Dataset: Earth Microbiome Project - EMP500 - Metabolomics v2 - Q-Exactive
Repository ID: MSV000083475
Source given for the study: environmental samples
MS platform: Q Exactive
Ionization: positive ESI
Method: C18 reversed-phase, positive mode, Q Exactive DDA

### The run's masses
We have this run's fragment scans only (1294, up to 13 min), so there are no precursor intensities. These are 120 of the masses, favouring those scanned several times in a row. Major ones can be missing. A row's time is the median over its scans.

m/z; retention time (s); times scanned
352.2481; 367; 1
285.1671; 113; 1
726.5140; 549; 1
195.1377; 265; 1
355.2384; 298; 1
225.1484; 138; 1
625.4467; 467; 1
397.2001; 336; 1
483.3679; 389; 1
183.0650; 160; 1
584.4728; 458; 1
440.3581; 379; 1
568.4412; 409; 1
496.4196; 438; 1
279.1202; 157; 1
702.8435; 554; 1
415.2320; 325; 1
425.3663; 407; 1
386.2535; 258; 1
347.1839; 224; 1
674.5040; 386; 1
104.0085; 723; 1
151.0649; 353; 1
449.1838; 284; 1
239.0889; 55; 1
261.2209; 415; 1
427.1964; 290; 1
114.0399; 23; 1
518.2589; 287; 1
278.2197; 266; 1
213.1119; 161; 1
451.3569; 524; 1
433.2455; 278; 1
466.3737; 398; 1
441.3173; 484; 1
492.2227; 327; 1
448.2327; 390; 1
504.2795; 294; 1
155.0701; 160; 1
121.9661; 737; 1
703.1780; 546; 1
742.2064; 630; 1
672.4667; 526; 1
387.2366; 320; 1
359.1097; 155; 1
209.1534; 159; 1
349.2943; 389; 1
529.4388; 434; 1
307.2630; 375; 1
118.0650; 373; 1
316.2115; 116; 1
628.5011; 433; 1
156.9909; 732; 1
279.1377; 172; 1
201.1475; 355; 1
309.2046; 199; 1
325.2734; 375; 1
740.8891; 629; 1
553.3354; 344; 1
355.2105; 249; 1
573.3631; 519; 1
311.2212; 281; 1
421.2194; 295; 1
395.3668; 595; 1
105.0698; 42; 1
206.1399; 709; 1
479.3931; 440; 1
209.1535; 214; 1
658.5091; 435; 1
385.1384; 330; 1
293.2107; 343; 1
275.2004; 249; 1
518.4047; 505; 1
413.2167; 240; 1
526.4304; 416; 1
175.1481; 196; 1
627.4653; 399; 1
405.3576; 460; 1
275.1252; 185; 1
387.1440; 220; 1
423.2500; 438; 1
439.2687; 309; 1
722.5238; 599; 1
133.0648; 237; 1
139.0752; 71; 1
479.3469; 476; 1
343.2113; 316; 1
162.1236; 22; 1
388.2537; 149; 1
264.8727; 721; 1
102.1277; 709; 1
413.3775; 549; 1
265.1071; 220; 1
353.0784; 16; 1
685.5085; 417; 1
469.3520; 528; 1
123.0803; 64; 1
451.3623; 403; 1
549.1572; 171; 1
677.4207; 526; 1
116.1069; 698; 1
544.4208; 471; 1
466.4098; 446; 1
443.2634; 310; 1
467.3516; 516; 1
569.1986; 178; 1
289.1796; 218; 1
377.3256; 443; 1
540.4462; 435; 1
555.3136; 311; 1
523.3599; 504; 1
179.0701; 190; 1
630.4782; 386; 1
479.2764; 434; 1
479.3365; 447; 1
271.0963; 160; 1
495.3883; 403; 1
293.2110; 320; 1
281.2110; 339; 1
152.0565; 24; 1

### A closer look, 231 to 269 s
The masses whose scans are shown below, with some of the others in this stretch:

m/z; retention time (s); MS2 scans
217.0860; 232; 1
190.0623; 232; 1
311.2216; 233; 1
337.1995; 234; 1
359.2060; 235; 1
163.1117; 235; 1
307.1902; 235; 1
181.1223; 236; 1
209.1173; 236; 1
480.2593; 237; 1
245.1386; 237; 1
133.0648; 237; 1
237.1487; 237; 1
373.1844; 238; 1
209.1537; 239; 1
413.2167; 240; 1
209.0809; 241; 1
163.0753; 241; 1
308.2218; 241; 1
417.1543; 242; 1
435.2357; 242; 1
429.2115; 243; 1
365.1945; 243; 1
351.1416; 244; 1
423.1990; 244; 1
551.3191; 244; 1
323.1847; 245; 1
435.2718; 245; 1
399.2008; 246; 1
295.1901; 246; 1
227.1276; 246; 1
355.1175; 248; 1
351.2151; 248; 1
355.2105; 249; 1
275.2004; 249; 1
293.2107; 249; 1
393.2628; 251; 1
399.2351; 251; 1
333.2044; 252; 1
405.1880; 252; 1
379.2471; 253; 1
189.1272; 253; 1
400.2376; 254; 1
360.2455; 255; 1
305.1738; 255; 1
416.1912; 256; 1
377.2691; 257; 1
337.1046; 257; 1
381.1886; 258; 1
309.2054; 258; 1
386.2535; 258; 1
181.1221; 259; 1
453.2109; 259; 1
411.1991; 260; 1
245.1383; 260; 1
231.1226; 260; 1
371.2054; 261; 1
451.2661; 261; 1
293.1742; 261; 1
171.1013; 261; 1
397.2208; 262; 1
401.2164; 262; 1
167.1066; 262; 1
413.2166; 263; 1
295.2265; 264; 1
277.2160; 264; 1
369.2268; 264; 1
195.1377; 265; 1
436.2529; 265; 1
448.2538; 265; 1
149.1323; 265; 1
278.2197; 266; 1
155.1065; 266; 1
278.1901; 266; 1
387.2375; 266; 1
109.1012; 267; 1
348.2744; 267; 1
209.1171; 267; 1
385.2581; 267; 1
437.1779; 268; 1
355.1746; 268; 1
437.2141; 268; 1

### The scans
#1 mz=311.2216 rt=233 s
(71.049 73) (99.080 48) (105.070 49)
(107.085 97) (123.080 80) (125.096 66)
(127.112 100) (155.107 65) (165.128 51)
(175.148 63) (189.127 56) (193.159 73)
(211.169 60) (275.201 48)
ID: Composition C18H31O4+; not identified further. Estimated probability 1.00.
Peak formulas, by exact mass: 71.049 C4H7O+; 99.080 C6H11O+; 105.070 C8H9+; 107.085 C8H11+; 123.080 C8H11O+ loss of C10H20O3; 125.096 C8H13O+ loss of C10H18O3; 127.112 C8H15O+ loss of C10H16O3; 155.107 C9H15O2+ loss of C9H16O2; 165.128 C11H17O+ loss of C7H14O3; 175.148 C13H19+ loss of C5H12O4; 193.159 C13H21O+ loss of C5H10O3; 211.169 C13H23O2+ loss of C5H8O2; 275.201 C18H27O2+ loss of 2 H2O

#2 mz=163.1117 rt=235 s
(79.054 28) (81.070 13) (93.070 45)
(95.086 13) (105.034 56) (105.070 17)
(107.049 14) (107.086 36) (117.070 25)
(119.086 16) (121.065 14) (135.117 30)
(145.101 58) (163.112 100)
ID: Composition C11H15O+; not identified further. Estimated probability 1.00.
Peak formulas, by exact mass: 79.054 C6H7+ loss of C5H8O; 81.070 C6H9+ loss of C5H6O; 93.070 C7H9+ loss of C4H6O; 95.086 C7H11+ loss of C4H4O; 105.034 C7H5O+ loss of C4H10; 105.070 C8H9+ loss of C3H6O; 107.049 C7H7O+ loss of C4H8; 107.086 C8H11+ loss of C3H4O; 117.070 C9H9+ loss of C2H6O; 119.086 C9H11+ loss of C2H4O; 121.065 C8H9O+ loss of C3H6; 135.117 C10H15+ loss of CO; 145.101 C11H13+ loss of H2O; 163.112 precursor

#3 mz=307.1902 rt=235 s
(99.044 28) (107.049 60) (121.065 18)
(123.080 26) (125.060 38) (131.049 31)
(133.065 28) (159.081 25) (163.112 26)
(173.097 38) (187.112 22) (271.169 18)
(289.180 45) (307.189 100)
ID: Tentative composition C18H27O4+. Estimated probability 0.51.
Peak formulas, by exact mass: 99.044 C5H7O2+; 107.049 C7H7O+; 121.065 C8H9O+ loss of C10H18O3; 123.080 C8H11O+ loss of C10H16O3; 125.060 C7H9O2+ loss of C11H18O2; 131.049 C9H7O+ loss of C9H20O3; 133.065 C9H9O+ loss of C9H18O3; 159.081 C11H11O+ loss of C7H16O3; 163.112 C11H15O+ loss of C7H12O3; 173.097 C12H13O+ loss of C6H14O3; 187.112 C13H15O+ loss of C5H12O3; 271.169 C18H23O2+ loss of 2 H2O; 289.180 C18H25O3+ loss of H2O; 307.189 precursor

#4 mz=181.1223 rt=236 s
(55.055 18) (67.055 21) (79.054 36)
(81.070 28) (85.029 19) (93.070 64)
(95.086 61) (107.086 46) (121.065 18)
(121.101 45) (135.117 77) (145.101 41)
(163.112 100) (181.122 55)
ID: Composition C11H17O2+; not identified further. Estimated probability 1.00.
Peak formulas, by exact mass: 55.055 C4H7+ loss of C7H10O2; 67.055 C5H7+ loss of C6H10O2; 79.054 C6H7+ loss of C5H10O2; 81.070 C6H9+ loss of C5H8O2; 85.029 C4H5O2+ loss of C7H12; 93.070 C7H9+ loss of C4H8O2; 95.086 C7H11+ loss of C4H6O2; 107.086 C8H11+ loss of C3H6O2; 121.065 C8H9O+ loss of C3H8O; 121.101 C9H13+ loss of C2H4O2; 135.117 C10H15+ loss of CH2O2; 145.101 C11H13+ loss of 2 H2O; 163.112 C11H15O+ loss of H2O; 181.122 precursor

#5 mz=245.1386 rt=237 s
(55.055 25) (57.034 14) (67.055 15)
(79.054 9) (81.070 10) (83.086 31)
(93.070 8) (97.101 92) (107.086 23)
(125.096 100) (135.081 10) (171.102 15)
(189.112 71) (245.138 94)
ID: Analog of Diethyl 2-methyl-3-oxosuccinate (CCOC(=O)C(=O)C(C)C(=O)OCC); mass difference +42.0470, +C3H6. Ion C12H21O5+, neutral C12H20O5. The scaffold is a hypothesis.
Peak formulas, by exact mass: 55.055 C4H7+ loss of C8H14O5; 57.034 C3H5O+ loss of C9H16O4; 67.055 C5H7+ loss of C7H14O5; 79.054 C6H7+ loss of C6H14O5; 81.070 C6H9+ loss of C6H12O5; 83.086 C6H11+ loss of C6H10O5; 93.070 C7H9+ loss of C5H12O5; 97.101 C7H13+ loss of C5H8O5; 107.086 C8H11+ loss of C4H10O5; 125.096 C8H13O+ loss of C4H8O4; 135.081 C9H11O+; 171.102 C9H15O3+ loss of C3H6O2; 189.112 C9H17O4+ loss of C3H4O; 245.138 precursor

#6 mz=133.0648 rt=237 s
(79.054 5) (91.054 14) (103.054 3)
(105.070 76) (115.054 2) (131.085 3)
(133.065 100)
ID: Composition C9H9O+; not identified further. Estimated probability 1.00.
Peak formulas, by exact mass: 79.054 C6H7+ loss of C3H2O; 91.054 C7H7+ loss of C2H2O; 105.070 C8H9+ loss of CO; 133.065 precursor

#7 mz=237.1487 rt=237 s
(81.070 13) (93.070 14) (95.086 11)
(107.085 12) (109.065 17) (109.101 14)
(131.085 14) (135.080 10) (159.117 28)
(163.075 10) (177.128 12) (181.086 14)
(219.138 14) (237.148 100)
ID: Composition C14H21O3+; not identified further. Estimated probability 1.00.
Peak formulas, by exact mass: 81.070 C6H9+ loss of C8H12O3; 93.070 C7H9+ loss of C7H12O3; 95.086 C7H11+ loss of C7H10O3; 107.085 C8H11+ loss of C6H10O3; 109.065 C7H9O+ loss of C7H12O2; 109.101 C8H13+ loss of C6H8O3; 131.085 C10H11+ loss of C4H10O3; 135.080 C9H11O+ loss of C5H10O2; 159.117 C12H15+ loss of C2H6O3; 163.075 C10H11O2+ loss of C4H10O; 177.128 C12H17O+ loss of C2H4O2; 181.086 C10H13O3+ loss of C4H8; 219.138 C14H19O2+ loss of H2O; 237.148 precursor

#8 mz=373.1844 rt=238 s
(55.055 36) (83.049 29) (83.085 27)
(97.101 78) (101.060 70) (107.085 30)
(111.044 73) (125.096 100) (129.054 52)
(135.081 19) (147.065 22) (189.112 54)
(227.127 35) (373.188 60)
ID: Mass differences fit C6H10O4 to 227.127. Low-mass fragments fit 147.065 C6H11O4+, 135.081 C9H11O+, 129.054 C6H9O3+, 125.096 C8H13O+, 111.044 C6H7O2+, 107.085 C8H11+, 101.060 C5H9O2+, 97.101 C7H13+, 83.085 C6H11+, 83.049 C5H7O+, 55.055 C4H7+. Tentative formulas, best first: C18H29O8+ 0.44.

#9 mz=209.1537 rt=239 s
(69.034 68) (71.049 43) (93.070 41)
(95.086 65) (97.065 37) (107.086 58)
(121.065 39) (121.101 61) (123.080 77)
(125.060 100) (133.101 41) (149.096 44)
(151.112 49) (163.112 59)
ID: C13H21O2+; most likely C13H20O2 as [M+H]+. No structure assigned. Estimated probability 0.73.
Ranked candidates for C13H20O2 [M+H]+: CC(=O)C=CC12OC1(C)CCCC2(C)C: 11%; hydroxy-beta-ionone, CC(=O)C=CC1=C(C)CC(O)CC1(C)C: 4%; not listed: 85%
Peak formulas, by exact mass: 69.034 C4H5O+ loss of C9H16O; 71.049 C4H7O+ loss of C9H14O; 93.070 C7H9+ loss of C6H12O2; 95.086 C7H11+ loss of C6H10O2; 97.065 C6H9O+ loss of C7H12O; 107.086 C8H11+ loss of C5H10O2; 121.065 C8H9O+ loss of C5H12O; 121.101 C9H13+ loss of C4H8O2; 123.080 C8H11O+ loss of C5H10O; 125.060 C7H9O2+ loss of C6H12; 133.101 C10H13+ loss of C3H8O2; 149.096 C10H13O+ loss of C3H8O; 151.112 C10H15O+ loss of C3H6O; 163.112 C11H15O+ loss of C2H6O

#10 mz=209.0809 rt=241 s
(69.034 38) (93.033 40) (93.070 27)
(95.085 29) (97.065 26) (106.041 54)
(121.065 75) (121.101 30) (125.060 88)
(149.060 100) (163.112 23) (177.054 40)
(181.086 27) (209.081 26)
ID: Composition C11H13O4+; not identified further. Estimated probability 1.00.
Peak formulas, by exact mass: 69.034 C4H5O+ loss of C7H8O3; 93.033 C6H5O+ loss of C5H8O3; 93.070 C7H9+ loss of C4H4O4; 95.085 C7H11+ loss of C4H2O4; 97.065 C6H9O+ loss of C5H4O3; 106.041 C7H6O+•; 121.065 C8H9O+ loss of C3H4O3; 121.101 C9H13+ loss of C2O4; 125.060 C7H9O2+ loss of C4H4O2; 149.060 C9H9O2+ loss of C2H4O2; 177.054 C10H9O3+ loss of CH4O; 181.086 C10H13O3+ loss of CO; 209.081 precursor

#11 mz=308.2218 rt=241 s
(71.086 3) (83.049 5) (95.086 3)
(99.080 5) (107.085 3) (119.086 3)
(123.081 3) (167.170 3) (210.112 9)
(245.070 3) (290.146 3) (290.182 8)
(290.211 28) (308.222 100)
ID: Composition C18H30NO3+; not identified further. Estimated probability 0.98.
Ranked candidates for C18H29NO3 [M+H]+: O=C(O)CC1(CN2CC3(CCCCC3)CC2=O)CCCCC1: 17%; not listed: 83%
Peak formulas, by exact mass: 71.086 C5H11+; 83.049 C5H7O+; 95.086 C7H11+; 99.080 C6H11O+; 107.085 C8H11+; 119.086 C9H11+ loss of C9H19NO3; 123.081 C8H11O+ loss of C10H19NO2; 210.112 C11H16NO3+ loss of C7H14; 290.211 C18H28NO2+ loss of H2O; 308.222 precursor

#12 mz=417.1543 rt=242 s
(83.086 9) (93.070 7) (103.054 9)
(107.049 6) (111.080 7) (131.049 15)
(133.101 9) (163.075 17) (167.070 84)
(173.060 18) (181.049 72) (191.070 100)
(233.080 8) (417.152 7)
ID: Composition C22H25O8+; not identified further. Estimated probability 0.97. Class: Furanoid lignans.
Peak formulas, by exact mass: 83.086 C6H11+; 93.070 C7H9+; 103.054 C8H7+; 107.049 C7H7O+; 111.080 C7H11O+; 131.049 C9H7O+; 133.101 C10H13+; 163.075 C10H11O2+; 167.070 C9H11O3+; 173.060 C11H9O2+; 181.049 C9H9O4+; 191.070 C11H11O3+; 233.080 C13H13O4+ loss of C9H12O4; 417.152 precursor

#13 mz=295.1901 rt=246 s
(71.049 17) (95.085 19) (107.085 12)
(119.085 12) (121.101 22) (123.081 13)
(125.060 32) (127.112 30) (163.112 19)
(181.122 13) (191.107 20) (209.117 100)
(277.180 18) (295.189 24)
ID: C17H27O4+; most likely C17H26O4 as [M+H]+. No structure assigned. Estimated probability 0.87.
Peak formulas, by exact mass: 71.049 C4H7O+; 95.085 C7H11+; 107.085 C8H11+ loss of C9H16O4; 119.085 C9H11+ loss of C8H16O4; 121.101 C9H13+ loss of C8H14O4; 123.081 C8H11O+ loss of C9H16O3; 125.060 C7H9O2+ loss of C10H18O2; 127.112 C8H15O+ loss of C9H12O3; 163.112 C11H15O+ loss of C6H12O3; 181.122 C11H17O2+ loss of C6H10O2; 191.107 C12H15O2+ loss of C5H12O2; 209.117 C12H17O3+ loss of C5H10O; 277.180 C17H25O3+ loss of H2O; 295.189 precursor

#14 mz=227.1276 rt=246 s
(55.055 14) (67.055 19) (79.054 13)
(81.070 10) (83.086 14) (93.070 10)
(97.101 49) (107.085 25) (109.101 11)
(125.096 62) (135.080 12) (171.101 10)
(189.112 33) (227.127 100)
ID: Composition C12H19O4+; not identified further. Estimated probability 1.00.
Peak formulas, by exact mass: 55.055 C4H7+ loss of C8H12O4; 67.055 C5H7+ loss of C7H12O4; 79.054 C6H7+ loss of C6H12O4; 81.070 C6H9+ loss of C6H10O4; 83.086 C6H11+ loss of C6H8O4; 93.070 C7H9+ loss of C5H10O4; 97.101 C7H13+ loss of C5H6O4; 107.085 C8H11+ loss of C4H8O4; 109.101 C8H13+ loss of C4H6O4; 125.096 C8H13O+ loss of C4H6O3; 135.080 C9H11O+ loss of C3H8O3; 171.101 C9H15O3+ loss of C3H4O; 189.112 C9H17O4+ loss of C3H2; 227.127 precursor

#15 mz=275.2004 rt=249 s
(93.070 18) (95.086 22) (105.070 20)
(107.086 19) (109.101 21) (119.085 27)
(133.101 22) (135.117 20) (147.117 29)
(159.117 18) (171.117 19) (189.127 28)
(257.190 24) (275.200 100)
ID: Composition C18H27O2+; not identified further. Estimated probability 1.00.
Peak formulas, by exact mass: 93.070 C7H9+ loss of C11H18O2; 95.086 C7H11+ loss of C11H16O2; 105.070 C8H9+ loss of C10H18O2; 107.086 C8H11+ loss of C10H16O2; 109.101 C8H13+ loss of C10H14O2; 119.085 C9H11+ loss of C9H16O2; 133.101 C10H13+ loss of C8H14O2; 135.117 C10H15+ loss of C8H12O2; 147.117 C11H15+ loss of C7H12O2; 159.117 C12H15+ loss of C6H12O2; 171.117 C13H15+ loss of C5H12O2; 189.127 C13H17O+ loss of C5H10O; 257.190 C18H25O+ loss of H2O; 275.200 precursor

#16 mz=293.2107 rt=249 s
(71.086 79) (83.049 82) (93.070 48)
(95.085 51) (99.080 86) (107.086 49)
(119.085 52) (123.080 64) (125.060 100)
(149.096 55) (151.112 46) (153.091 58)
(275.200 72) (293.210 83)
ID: Composition C18H29O3+; not identified further. Estimated probability 1.00.
Peak formulas, by exact mass: 71.086 C5H11+; 83.049 C5H7O+; 93.070 C7H9+; 95.085 C7H11+ loss of C11H18O3; 99.080 C6H11O+ loss of C12H18O2; 107.086 C8H11+ loss of C10H18O3; 119.085 C9H11+ loss of C9H18O3; 123.080 C8H11O+ loss of C10H18O2; 125.060 C7H9O2+ loss of C11H20O; 149.096 C10H13O+ loss of C8H16O2; 151.112 C10H15O+ loss of C8H14O2; 153.091 C9H13O2+ loss of C9H16O; 275.200 C18H27O2+ loss of H2O; 293.210 precursor

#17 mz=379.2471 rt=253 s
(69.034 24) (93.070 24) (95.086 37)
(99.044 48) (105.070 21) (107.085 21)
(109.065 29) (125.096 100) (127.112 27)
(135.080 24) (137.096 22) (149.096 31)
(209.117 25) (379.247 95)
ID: Composition C22H35O5+; not identified further. Estimated probability 0.99.
Peak formulas, by exact mass: 69.034 C4H5O+; 93.070 C7H9+; 95.086 C7H11+; 99.044 C5H7O2+; 105.070 C8H9+; 107.085 C8H11+; 109.065 C7H9O+; 125.096 C8H13O+; 127.112 C8H15O+; 135.080 C9H11O+; 137.096 C9H13O+; 149.096 C10H13O+; 209.117 C12H17O3+ loss of C10H18O2; 379.247 precursor

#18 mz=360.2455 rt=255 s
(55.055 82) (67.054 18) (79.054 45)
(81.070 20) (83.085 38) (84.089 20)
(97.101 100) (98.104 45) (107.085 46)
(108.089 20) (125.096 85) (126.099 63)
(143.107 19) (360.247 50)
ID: Low-mass fragments fit 143.107 C8H15O2+, 125.096 C8H13O+, 107.085 C8H11+, 97.101 C7H13+, 83.085 C6H11+, 81.070 C6H9+, 79.054 C6H7+, 67.054 C5H7+, 55.055 C4H7+.

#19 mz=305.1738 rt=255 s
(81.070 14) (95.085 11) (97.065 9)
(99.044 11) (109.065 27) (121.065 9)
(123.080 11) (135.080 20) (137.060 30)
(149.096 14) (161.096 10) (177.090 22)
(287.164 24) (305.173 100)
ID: Tentative composition C18H25O4+. Estimated probability 0.81.
Peak formulas, by exact mass: 81.070 C6H9+; 95.085 C7H11+; 97.065 C6H9O+; 99.044 C5H7O2+; 109.065 C7H9O+ loss of C11H16O3; 121.065 C8H9O+ loss of C10H16O3; 123.080 C8H11O+ loss of C10H14O3; 135.080 C9H11O+ loss of C9H14O3; 137.060 C8H9O2+ loss of C10H16O2; 149.096 C10H13O+ loss of C8H12O3; 161.096 C11H13O+ loss of C7H12O3; 177.090 C11H13O2+ loss of C7H12O2; 287.164 C18H23O3+ loss of H2O; 305.173 precursor

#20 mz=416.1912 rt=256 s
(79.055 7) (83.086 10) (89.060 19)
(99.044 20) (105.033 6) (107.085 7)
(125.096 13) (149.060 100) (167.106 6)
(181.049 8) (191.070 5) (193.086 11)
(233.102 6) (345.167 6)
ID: C19H30NO9+; most likely C19H26O9 as [M+NH4]+. No structure assigned. Estimated probability 0.90. Class: Benzene and substituted derivatives.
Ranked candidates for C19H26O9 [M+NH4]+: O=C(CCC(=O)OCCOCCOC(=O)c1ccccc1)OCCOCCO (in silico): 11%; not listed: 89%
Peak formulas, by exact mass: 79.055 C6H7+; 83.086 C6H11+; 89.060 C4H9O2+; 99.044 C5H7O2+; 105.033 C7H5O+; 107.085 C8H11+; 125.096 C8H13O+; 149.060 C9H9O2+; 167.106 C10H15O2+; 181.049 C9H9O4+; 191.070 C11H11O3+; 193.086 C11H13O3+; 233.102 C10H17O6+ loss of C9H13NO3

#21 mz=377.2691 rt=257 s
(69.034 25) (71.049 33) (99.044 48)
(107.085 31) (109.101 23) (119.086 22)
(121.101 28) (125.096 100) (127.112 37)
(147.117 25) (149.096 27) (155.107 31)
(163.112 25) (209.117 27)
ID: Tentative composition C23H37O4+. This ion alone may not settle the call. Estimated probability 0.67.
Peak formulas, by exact mass: 69.034 C4H5O+; 71.049 C4H7O+; 99.044 C5H7O2+; 107.085 C8H11+; 109.101 C8H13+; 119.086 C9H11+; 121.101 C9H13+; 125.096 C8H13O+; 127.112 C8H15O+; 147.117 C11H15+; 149.096 C10H13O+; 155.107 C9H15O2+; 163.112 C11H15O+; 209.117 C12H17O3+ loss of C11H20O

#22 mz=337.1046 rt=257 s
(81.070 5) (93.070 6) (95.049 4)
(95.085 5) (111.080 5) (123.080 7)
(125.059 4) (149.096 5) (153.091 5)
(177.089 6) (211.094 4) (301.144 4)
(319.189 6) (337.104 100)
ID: Tentative composition C18H18NaO5+. Estimated probability 0.68.
Peak formulas, by exact mass: 81.070 C6H9+; 93.070 C7H9+; 95.049 C6H7O+; 95.085 C7H11+; 111.080 C7H11O+; 123.080 C8H11O+; 125.059 C7H9O2+; 149.096 C10H13O+ loss of C8H5NaO4; 153.091 C9H13O2+ loss of C9H5NaO3; 337.104 precursor

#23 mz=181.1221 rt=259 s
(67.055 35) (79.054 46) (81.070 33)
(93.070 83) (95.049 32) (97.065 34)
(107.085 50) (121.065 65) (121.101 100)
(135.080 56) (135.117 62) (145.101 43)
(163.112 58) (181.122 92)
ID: C11H17O2+; most likely C11H16O2 as [M+H]+. No structure assigned. Estimated probability 0.88.
Peak formulas, by exact mass: 67.055 C5H7+ loss of C6H10O2; 79.054 C6H7+ loss of C5H10O2; 81.070 C6H9+ loss of C5H8O2; 93.070 C7H9+ loss of C4H8O2; 95.049 C6H7O+ loss of C5H10O; 97.065 C6H9O+ loss of C5H8O; 107.085 C8H11+ loss of C3H6O2; 121.065 C8H9O+ loss of C3H8O; 121.101 C9H13+ loss of C2H4O2; 135.080 C9H11O+ loss of C2H6O; 135.117 C10H15+ loss of CH2O2; 145.101 C11H13+ loss of 2 H2O; 163.112 C11H15O+ loss of H2O; 181.122 precursor

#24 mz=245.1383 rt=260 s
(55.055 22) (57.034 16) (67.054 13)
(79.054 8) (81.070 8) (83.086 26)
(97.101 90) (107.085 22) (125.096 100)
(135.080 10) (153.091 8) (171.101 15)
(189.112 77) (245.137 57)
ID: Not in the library, but it fragments like Diethyl 2-methyl-3-oxosuccinate (CCOC(=O)C(=O)C(C)C(=O)OCC) offset by +42.0470 = +C3H6. So [M+H]+ of C12H20O5. The link is tentative.
Peak formulas, by exact mass: 55.055 C4H7+ loss of C8H14O5; 57.034 C3H5O+ loss of C9H16O4; 67.054 C5H7+ loss of C7H14O5; 79.054 C6H7+ loss of C6H14O5; 81.070 C6H9+ loss of C6H12O5; 83.086 C6H11+ loss of C6H10O5; 97.101 C7H13+ loss of C5H8O5; 107.085 C8H11+ loss of C4H10O5; 125.096 C8H13O+ loss of C4H8O4; 135.080 C9H11O+; 153.091 C9H13O2+ loss of C3H8O3; 171.101 C9H15O3+ loss of C3H6O2; 189.112 C9H17O4+ loss of C3H4O; 245.137 precursor

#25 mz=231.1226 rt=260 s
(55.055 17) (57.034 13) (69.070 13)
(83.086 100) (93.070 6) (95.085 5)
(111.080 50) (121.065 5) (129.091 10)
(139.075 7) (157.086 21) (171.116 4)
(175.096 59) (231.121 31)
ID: Composition C11H19O5+; not identified further. Estimated probability 0.99.
Ranked candidates for C11H18O5 [M+H]+: 8-(oxiran-2-ylmethoxy)-8-oxooctanoic acid, O=C(O)CCCCCCC(=O)OCC1CO1: 24%; O=C1CCCCCCC(=O)OC(CO)CO1 (in silico): 3%; not listed: 73%
Peak formulas, by exact mass: 55.055 C4H7+ loss of C7H12O5; 57.034 C3H5O+ loss of C8H14O4; 69.070 C5H9+ loss of C6H10O5; 83.086 C6H11+ loss of C5H8O5; 93.070 C7H9+ loss of C4H10O5; 95.085 C7H11+ loss of C4H8O5; 111.080 C7H11O+ loss of C4H8O4; 121.065 C8H9O+; 129.091 C7H13O2+ loss of C4H6O3; 139.075 C8H11O2+ loss of C3H8O3; 157.086 C8H13O3+ loss of C3H6O2; 175.096 C8H15O4+ loss of C3H4O; 231.121 precursor

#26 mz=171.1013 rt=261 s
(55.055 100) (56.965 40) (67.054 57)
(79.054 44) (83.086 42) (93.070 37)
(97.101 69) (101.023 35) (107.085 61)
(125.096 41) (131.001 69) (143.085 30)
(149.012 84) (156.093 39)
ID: Composition C9H15O3+; not identified further. Estimated probability 0.95.
Peak formulas, by exact mass: 55.055 C4H7+ loss of C5H8O3; 67.054 C5H7+ loss of C4H8O3; 79.054 C6H7+ loss of C3H8O3; 83.086 C6H11+ loss of C3H4O3; 93.070 C7H9+ loss of C2H6O3; 97.101 C7H13+ loss of C2H2O3; 101.023 C4H5O3+ loss of C5H10; 107.085 C8H11+ loss of CH2O2 + H2O; 125.096 C8H13O+ loss of CH2O2

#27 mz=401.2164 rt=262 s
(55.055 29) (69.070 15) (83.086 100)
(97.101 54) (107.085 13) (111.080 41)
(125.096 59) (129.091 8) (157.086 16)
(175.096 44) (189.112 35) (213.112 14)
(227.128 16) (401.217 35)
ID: Tentative composition C20H33O8+. Estimated probability 0.70.
Peak formulas, by exact mass: 55.055 C4H7+; 69.070 C5H9+; 83.086 C6H11+; 97.101 C7H13+; 107.085 C8H11+; 111.080 C7H11O+; 125.096 C8H13O+; 129.091 C7H13O2+; 157.086 C8H13O3+; 175.096 C8H15O4+; 189.112 C9H17O4+; 213.112 C11H17O4+ loss of C9H16O4; 227.128 C12H19O4+ loss of C8H14O4; 401.217 precursor

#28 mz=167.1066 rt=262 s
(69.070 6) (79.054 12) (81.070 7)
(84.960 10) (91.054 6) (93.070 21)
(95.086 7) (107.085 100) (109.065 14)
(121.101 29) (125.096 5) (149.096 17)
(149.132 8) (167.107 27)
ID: Composition C10H15O2+; not identified further. Estimated probability 1.00.
Peak formulas, by exact mass: 69.070 C5H9+ loss of C5H6O2; 79.054 C6H7+ loss of C4H8O2; 81.070 C6H9+ loss of C4H6O2; 91.054 C7H7+ loss of C3H8O2; 93.070 C7H9+ loss of C3H6O2; 95.086 C7H11+ loss of C3H4O2; 107.085 C8H11+ loss of C2H4O2; 109.065 C7H9O+ loss of C3H6O; 121.101 C9H13+ loss of CH2O2; 125.096 C8H13O+ loss of C2H2O; 149.096 C10H13O+ loss of H2O; 167.107 precursor

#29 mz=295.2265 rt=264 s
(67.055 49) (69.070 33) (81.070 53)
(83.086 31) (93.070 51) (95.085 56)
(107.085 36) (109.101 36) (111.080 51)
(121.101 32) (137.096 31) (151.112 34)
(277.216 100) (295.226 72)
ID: Composition C18H31O3+; not identified further. Estimated probability 1.00.
Peak formulas, by exact mass: 67.055 C5H7+; 69.070 C5H9+; 81.070 C6H9+; 83.086 C6H11+; 93.070 C7H9+; 95.085 C7H11+; 107.085 C8H11+ loss of C10H20O3; 109.101 C8H13+ loss of C10H18O3; 111.080 C7H11O+ loss of C11H20O2; 121.101 C9H13+ loss of C9H18O3; 137.096 C9H13O+ loss of C9H18O2; 151.112 C10H15O+ loss of C8H16O2; 277.216 C18H29O2+ loss of H2O; 295.226 precursor

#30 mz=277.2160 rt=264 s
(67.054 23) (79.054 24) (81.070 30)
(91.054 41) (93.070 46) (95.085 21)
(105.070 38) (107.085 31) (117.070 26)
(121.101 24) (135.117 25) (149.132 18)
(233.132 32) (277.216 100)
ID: Formula only (level 4): ion C18H29O2+; adduct uncertain.
Peak formulas, by exact mass: 67.054 C5H7+; 79.054 C6H7+ loss of C12H22O2; 81.070 C6H9+ loss of C12H20O2; 91.054 C7H7+ loss of C11H22O2; 93.070 C7H9+ loss of C11H20O2; 95.085 C7H11+ loss of C11H18O2; 105.070 C8H9+ loss of C10H20O2; 107.085 C8H11+ loss of C10H18O2; 117.070 C9H9+ loss of C9H20O2; 121.101 C9H13+ loss of C9H16O2; 135.117 C10H15+ loss of C8H14O2; 149.132 C11H17+ loss of C7H12O2; 277.216 precursor

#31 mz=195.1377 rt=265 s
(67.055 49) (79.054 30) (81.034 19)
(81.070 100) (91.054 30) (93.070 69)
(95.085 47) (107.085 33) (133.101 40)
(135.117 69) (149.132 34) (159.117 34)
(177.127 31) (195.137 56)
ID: Composition C12H19O2+; not identified further. Estimated probability 1.00.
Peak formulas, by exact mass: 67.055 C5H7+ loss of C7H12O2; 79.054 C6H7+ loss of C6H12O2; 81.034 C5H5O+ loss of C7H14O; 81.070 C6H9+ loss of C6H10O2; 91.054 C7H7+ loss of C5H12O2; 93.070 C7H9+ loss of C5H10O2; 95.085 C7H11+ loss of C5H8O2; 107.085 C8H11+ loss of C4H8O2; 133.101 C10H13+ loss of C2H6O2; 135.117 C10H15+ loss of C2H4O2; 149.132 C11H17+ loss of CH2O2; 159.117 C12H15+ loss of 2 H2O; 177.127 C12H17O+ loss of H2O; 195.137 precursor

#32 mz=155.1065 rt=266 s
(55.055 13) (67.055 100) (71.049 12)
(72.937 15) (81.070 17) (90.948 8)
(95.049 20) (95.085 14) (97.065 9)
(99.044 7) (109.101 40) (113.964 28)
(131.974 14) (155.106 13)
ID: Composition C9H15O2+; not identified further. Possibly formed in the source. Estimated probability 1.00.
Peak formulas, by exact mass: 55.055 C4H7+ loss of C5H8O2; 67.055 C5H7+ loss of C4H8O2; 71.049 C4H7O+ loss of C5H8O; 81.070 C6H9+ loss of C3H6O2; 95.049 C6H7O+ loss of C3H8O; 95.085 C7H11+ loss of C2H4O2; 97.065 C6H9O+ loss of C3H6O; 99.044 C5H7O2+ loss of C4H8; 109.101 C8H13+ loss of CH2O2; 155.106 precursor

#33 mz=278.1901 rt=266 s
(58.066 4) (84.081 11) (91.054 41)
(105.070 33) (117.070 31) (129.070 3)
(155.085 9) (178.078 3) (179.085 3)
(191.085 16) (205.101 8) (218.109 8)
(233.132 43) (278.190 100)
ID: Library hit: Amitriptyline; C20H23N; [M+H]+; CN(C)CCC=C1c2ccccc2CCc2ccccc21.
Peak formulas, by exact mass: 58.066 C3H8N+ dimethyliminium; 84.081 C5H10N+ loss of C15H14; 91.054 C7H7+ benzyl/tropylium; 105.070 C8H9+ loss of C12H15N; 117.070 C9H9+ loss of C11H15N; 129.070 C10H9+ loss of C10H15N; 155.085 C12H11+ loss of C8H13N; 179.085 C14H11+ loss of C6H13N; 191.085 C15H11+ loss of C5H13N; 205.101 C16H13+ (piece *C=C1c2ccccc2CCc2ccccc21); 218.109 C17H14+•; 233.132 C18H17+ loss of C2H7N; 278.190 precursor

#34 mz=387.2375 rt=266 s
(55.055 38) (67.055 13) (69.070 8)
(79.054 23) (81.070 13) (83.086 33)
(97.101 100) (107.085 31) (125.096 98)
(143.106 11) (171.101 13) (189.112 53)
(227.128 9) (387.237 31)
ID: Composition C20H35O7+; not identified further. Estimated probability 1.00.
Peak formulas, by exact mass: 55.055 C4H7+; 67.055 C5H7+; 69.070 C5H9+; 79.054 C6H7+; 81.070 C6H9+; 83.086 C6H11+; 97.101 C7H13+; 107.085 C8H11+; 125.096 C8H13O+; 143.106 C8H15O2+; 171.101 C9H15O3+; 189.112 C9H17O4+ loss of C11H18O3; 227.128 C12H19O4+ loss of C8H16O3; 387.237 precursor

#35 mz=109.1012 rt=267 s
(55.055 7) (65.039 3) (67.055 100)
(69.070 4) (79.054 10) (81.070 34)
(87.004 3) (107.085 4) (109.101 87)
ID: Composition C8H13+; not identified further. Estimated probability 1.00.
Peak formulas, by exact mass: 55.055 C4H7+ loss of C4H6; 67.055 C5H7+ loss of C3H6; 69.070 C5H9+ loss of C3H4; 79.054 C6H7+ loss of C2H6; 81.070 C6H9+ loss of C2H4; 109.101 precursor

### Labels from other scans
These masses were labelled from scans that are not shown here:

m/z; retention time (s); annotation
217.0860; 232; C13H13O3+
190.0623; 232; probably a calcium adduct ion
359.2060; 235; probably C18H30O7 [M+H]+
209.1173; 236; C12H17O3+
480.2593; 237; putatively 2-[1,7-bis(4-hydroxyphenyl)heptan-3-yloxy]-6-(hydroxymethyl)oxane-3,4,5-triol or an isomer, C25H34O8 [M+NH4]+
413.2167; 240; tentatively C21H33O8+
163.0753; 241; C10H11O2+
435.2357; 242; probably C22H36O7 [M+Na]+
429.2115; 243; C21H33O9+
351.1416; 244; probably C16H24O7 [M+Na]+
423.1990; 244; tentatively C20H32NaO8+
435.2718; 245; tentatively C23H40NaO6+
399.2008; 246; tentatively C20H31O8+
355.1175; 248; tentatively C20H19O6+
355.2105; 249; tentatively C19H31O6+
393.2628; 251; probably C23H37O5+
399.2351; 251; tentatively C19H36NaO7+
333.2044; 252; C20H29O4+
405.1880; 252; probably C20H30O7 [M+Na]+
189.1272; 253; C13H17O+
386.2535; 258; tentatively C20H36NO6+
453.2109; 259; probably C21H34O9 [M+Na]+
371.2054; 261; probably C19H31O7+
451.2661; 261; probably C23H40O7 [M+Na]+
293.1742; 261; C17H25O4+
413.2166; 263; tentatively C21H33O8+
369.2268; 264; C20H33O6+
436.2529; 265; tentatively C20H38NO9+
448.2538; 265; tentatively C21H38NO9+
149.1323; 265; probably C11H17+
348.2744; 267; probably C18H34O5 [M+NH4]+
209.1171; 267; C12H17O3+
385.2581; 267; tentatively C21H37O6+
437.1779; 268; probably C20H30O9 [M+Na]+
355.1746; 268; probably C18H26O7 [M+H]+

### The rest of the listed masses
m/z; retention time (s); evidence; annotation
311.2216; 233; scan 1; C18H31O4+
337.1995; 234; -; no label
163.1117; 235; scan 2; C11H15O+
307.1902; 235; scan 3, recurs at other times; tentatively C18H27O4+ (perhaps background, or a peak's tail)
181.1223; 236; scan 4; C11H17O2+
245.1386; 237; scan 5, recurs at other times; C12H21O5+ (perhaps background, or a peak's tail)
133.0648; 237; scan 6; C9H9O+
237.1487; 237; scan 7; C14H21O3+
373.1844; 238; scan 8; no label
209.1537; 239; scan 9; probably C13H20O2 [M+H]+
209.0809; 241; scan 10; C11H13O4+
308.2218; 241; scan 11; C18H30NO3+
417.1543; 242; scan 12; C22H25O8+
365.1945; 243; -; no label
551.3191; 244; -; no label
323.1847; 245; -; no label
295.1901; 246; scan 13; probably C17H26O4 [M+H]+
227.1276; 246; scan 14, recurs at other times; C12H19O4+ (perhaps background, or a peak's tail)
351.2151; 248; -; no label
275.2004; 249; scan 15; C18H27O2+
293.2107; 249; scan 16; C18H29O3+
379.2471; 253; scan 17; C22H35O5+
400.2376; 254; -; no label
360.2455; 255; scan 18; no label
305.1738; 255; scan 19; tentatively C18H25O4+
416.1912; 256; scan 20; probably C19H26O9 [M+NH4]+
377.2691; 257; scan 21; tentatively C23H37O4+
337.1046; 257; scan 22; tentatively C18H18NaO5+
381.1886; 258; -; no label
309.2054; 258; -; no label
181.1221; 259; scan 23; probably C11H16O2 [M+H]+
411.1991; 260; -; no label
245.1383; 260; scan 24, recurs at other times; probably C12H20O5 [M+H]+ (perhaps background, or a peak's tail)
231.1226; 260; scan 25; C11H19O5+
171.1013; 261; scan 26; C9H15O3+
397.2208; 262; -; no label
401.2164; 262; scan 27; tentatively C20H33O8+
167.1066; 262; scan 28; C10H15O2+
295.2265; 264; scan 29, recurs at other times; C18H31O3+ (perhaps background, or a peak's tail)
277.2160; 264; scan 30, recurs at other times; C18H29O2+ (perhaps background, or a peak's tail)
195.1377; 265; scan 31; C12H19O2+
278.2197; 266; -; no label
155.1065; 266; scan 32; C9H15O2+
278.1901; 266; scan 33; putatively Amitriptyline, C20H23N [M+H]+
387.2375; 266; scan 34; C20H35O7+
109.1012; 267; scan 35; C8H13+
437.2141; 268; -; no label